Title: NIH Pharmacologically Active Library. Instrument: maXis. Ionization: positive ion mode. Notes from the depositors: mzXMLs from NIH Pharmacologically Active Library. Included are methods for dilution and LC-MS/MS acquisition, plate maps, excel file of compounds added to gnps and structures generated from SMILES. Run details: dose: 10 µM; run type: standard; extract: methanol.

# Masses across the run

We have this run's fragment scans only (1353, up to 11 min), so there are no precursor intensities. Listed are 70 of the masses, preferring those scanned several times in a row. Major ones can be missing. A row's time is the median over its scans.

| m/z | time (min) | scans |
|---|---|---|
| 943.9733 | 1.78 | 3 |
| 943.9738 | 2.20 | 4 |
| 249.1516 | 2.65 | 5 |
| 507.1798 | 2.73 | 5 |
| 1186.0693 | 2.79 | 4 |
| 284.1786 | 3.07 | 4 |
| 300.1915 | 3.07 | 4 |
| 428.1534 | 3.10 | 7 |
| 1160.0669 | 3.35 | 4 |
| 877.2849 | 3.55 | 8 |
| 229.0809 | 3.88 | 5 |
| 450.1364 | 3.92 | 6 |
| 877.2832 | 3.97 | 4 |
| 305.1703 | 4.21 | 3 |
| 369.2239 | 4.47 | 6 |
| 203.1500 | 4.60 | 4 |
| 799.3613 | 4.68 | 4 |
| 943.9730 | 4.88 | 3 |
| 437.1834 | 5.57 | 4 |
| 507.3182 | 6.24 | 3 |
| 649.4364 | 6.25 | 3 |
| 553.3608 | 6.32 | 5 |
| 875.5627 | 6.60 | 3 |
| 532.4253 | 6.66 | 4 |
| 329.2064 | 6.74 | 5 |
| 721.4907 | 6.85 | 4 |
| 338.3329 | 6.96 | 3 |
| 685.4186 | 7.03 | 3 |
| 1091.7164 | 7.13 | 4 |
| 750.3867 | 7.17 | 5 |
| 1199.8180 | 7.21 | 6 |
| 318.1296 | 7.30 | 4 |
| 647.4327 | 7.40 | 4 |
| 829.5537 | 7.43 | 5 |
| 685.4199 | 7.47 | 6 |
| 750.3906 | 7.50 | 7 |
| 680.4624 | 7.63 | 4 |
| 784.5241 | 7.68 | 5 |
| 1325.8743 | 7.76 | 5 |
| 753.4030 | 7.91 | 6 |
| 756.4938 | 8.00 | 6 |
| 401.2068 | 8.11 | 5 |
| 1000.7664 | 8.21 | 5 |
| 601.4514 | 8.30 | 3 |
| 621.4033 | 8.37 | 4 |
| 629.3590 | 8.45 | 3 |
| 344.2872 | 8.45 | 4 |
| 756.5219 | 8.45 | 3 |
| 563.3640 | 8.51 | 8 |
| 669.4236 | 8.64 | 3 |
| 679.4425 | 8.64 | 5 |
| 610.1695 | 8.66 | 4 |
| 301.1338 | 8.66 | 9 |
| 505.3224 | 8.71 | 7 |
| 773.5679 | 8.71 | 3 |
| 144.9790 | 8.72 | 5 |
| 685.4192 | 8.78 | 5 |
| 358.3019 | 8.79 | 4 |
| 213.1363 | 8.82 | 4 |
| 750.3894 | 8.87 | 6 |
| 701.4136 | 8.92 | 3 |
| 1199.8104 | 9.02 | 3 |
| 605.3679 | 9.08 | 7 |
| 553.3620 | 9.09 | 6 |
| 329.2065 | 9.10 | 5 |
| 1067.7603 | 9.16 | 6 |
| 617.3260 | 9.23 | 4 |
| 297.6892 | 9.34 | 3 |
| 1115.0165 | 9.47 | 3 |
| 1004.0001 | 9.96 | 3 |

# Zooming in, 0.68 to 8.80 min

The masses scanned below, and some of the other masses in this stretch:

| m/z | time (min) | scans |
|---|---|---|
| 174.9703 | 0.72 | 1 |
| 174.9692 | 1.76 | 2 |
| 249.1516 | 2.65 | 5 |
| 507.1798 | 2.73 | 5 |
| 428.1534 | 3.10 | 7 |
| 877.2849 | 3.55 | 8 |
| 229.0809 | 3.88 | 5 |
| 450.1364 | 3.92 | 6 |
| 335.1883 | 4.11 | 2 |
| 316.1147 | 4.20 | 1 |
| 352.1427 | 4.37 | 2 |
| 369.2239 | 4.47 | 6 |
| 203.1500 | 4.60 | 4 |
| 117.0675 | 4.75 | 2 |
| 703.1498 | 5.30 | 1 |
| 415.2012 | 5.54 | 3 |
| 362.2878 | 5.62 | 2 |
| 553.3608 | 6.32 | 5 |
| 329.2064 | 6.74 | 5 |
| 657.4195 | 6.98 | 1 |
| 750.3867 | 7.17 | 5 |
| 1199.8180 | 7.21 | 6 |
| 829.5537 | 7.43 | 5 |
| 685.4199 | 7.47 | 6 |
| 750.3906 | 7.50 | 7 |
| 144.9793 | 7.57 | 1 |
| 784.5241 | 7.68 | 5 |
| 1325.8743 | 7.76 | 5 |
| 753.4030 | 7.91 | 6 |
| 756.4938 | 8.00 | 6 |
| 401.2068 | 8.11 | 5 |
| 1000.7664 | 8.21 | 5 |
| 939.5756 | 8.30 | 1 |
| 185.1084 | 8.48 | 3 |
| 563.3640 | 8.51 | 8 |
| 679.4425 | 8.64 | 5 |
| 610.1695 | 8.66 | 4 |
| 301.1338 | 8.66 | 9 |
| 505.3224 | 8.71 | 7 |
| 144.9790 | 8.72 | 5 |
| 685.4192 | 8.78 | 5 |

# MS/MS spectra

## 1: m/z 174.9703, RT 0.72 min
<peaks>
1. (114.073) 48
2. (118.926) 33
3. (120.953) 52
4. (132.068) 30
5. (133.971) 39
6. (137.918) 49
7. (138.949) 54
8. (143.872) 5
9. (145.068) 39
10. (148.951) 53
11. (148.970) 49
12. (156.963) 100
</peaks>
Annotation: Reads as inorganic or metal-containing ion. This scan alone may not settle the call.

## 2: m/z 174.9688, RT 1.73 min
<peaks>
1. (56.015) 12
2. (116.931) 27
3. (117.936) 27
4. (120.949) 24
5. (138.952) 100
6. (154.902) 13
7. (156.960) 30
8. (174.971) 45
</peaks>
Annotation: Reads as inorganic or metal-containing ion. This scan alone may not settle the call.

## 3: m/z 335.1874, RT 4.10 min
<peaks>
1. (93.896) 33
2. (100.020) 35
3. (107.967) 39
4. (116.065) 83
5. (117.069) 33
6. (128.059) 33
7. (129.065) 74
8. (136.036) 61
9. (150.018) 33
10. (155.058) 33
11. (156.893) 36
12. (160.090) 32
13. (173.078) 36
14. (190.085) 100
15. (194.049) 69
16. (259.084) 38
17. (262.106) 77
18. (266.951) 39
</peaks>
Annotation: Tentative composition C18H24N4NaO+. This ion alone may not settle the call.

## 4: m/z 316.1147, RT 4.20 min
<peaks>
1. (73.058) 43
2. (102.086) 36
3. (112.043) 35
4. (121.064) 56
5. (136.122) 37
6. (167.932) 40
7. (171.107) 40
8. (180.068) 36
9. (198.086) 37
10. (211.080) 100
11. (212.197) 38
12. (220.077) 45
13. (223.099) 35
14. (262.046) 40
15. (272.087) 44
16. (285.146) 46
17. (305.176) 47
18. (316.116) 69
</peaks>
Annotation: Tentative composition C19H19NNaS+. This ion alone may not settle the call. Some main peaks are unassigned, so the spectrum may be mixed.

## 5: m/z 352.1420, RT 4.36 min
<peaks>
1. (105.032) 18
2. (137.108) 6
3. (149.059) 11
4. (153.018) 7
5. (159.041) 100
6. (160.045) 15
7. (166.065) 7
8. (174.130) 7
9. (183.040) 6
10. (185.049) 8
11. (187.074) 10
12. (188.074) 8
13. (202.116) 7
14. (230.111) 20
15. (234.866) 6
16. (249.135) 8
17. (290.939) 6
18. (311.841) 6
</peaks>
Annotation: Likely cloperastine, Clc1ccc(C(OCCN2CCCCC2)c2ccccc2)cc1 or a close isomer (C20H24ClNO, [M+Na]+). This ion alone may not settle the call.
Peak formulas, by exact mass: m/z 166.065 C12H8N+

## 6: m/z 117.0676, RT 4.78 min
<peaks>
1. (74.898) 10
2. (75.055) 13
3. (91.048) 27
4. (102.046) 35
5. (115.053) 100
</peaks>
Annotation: Tentative composition C7H10Na+.

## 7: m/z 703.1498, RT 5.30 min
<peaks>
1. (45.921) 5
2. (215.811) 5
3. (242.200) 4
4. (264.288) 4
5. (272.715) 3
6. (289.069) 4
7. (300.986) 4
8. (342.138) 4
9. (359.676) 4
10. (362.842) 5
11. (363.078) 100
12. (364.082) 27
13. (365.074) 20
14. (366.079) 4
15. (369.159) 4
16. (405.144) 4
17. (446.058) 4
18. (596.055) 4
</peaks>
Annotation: [2M+H]+ of C17H18ClNO3S; a weak lead is TPCK, Cc1ccc(S(=O)(=O)NC(Cc2ccccc2)C(=O)CCl)cc1 or something close to it. This ion alone may not settle the call.

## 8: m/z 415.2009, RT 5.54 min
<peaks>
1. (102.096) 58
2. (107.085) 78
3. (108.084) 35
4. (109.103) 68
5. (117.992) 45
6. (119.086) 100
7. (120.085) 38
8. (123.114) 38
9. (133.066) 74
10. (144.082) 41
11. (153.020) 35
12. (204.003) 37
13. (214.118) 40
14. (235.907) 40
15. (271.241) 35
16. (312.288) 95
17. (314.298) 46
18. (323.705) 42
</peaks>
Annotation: Tentative composition C26H27N2O3+. This scan alone may not settle the call. Some main peaks are unassigned, so the spectrum may be mixed.

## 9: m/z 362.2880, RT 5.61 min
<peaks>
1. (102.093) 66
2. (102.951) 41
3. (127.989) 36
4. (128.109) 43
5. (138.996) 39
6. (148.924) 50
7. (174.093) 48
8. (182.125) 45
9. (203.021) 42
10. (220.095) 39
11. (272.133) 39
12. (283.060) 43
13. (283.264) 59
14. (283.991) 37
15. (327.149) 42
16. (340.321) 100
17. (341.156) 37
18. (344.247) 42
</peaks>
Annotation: Tentative composition C19H40NO5+. This scan alone may not settle the call. Some main peaks are unassigned, so the spectrum may be mixed.

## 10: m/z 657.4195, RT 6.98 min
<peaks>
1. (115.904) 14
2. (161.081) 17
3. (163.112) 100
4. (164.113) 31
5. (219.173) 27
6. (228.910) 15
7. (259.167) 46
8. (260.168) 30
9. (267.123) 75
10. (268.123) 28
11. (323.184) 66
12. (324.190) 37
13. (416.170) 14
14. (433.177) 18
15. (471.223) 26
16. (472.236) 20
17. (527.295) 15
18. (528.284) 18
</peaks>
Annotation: Tentative composition C31H57N6O9+. The call may need more than this one scan.
Peak formulas, by exact mass: m/z 528.284 C25H42N3O9+ | m/z 527.295 C26H43N2O9+ | m/z 472.236 C20H34N5O8+ | m/z 471.223 C19H31N6O8+ | m/z 416.170 C17H26N3O9+ | m/z 268.123 C7H18N5O6+ | m/z 219.173 C15H23O+ | m/z 163.112 C11H15O+

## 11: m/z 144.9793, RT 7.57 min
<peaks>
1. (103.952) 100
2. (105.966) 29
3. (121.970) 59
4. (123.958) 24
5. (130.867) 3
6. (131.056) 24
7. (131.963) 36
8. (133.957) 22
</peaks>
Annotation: Reads as inorganic or metal-containing ion.

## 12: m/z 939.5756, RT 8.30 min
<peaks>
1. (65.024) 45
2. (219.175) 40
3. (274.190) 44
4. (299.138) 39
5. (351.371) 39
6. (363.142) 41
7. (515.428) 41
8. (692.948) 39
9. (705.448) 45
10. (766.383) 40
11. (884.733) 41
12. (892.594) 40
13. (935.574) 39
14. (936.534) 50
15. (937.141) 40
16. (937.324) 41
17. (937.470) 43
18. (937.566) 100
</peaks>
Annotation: Tentative composition C56H86NaO6P2+. This ion alone may not settle the call.

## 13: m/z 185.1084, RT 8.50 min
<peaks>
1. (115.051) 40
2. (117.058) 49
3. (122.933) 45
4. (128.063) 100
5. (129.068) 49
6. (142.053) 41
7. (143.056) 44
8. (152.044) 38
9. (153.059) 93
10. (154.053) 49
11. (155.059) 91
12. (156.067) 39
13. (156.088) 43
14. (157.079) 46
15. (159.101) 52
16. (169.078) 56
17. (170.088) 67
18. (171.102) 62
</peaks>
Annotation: Tentative composition C12H13N2+. This scan alone may not settle the call. Some main peaks are unassigned, so the spectrum may be mixed.

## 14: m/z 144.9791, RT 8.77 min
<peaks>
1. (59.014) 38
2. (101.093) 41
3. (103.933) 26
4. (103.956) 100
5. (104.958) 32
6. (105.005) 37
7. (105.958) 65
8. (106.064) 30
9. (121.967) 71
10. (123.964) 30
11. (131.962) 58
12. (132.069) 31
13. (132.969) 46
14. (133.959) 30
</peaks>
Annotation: Reads as inorganic or metal-containing ion. This scan alone may not settle the call.

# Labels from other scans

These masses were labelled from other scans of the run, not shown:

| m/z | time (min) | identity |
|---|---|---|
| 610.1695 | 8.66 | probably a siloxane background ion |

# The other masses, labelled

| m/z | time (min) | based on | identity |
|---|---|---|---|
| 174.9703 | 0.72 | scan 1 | probably an inorganic or metal-containing ion |
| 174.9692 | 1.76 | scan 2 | probably an inorganic or metal-containing ion |
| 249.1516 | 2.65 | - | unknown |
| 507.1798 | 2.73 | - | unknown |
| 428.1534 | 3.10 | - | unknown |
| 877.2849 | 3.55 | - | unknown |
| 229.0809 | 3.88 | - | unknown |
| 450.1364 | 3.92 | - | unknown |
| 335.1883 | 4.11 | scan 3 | tentatively C18H24N4NaO+ |
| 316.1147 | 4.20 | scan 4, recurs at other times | tentatively C19H19NNaS+ (the spectrum may be mixed) (perhaps background, or a peak's tail) |
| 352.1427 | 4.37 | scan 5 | likely cloperastine or an isomer, C20H24ClNO [M+Na]+ |
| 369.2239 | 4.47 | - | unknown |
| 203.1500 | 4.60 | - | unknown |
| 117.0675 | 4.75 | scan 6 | tentatively C7H10Na+ |
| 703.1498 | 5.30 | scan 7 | tentatively TPCK or an isomer, C17H18ClNO3S [2M+H]+ |
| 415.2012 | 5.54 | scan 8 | tentatively C26H27N2O3+ (the spectrum may be mixed) |
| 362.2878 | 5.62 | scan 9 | tentatively C19H40NO5+ (the spectrum may be mixed) |
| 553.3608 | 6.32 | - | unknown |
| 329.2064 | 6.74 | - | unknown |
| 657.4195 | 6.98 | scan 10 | tentatively C31H57N6O9+ |
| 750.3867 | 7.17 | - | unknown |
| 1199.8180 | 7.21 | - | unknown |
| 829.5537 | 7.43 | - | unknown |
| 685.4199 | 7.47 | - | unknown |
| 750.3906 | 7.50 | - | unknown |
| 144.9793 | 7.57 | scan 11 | probably an inorganic or metal-containing ion |
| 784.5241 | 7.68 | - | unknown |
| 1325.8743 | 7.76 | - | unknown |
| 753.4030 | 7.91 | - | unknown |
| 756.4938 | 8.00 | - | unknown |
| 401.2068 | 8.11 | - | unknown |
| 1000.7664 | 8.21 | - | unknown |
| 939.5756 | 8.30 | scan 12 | tentatively C56H86NaO6P2+ |
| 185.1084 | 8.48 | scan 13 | tentatively C12H13N2+ (the spectrum may be mixed) |
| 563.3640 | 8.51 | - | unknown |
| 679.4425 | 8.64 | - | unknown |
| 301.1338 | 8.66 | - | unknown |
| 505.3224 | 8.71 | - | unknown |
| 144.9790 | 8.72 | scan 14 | probably an inorganic or metal-containing ion |
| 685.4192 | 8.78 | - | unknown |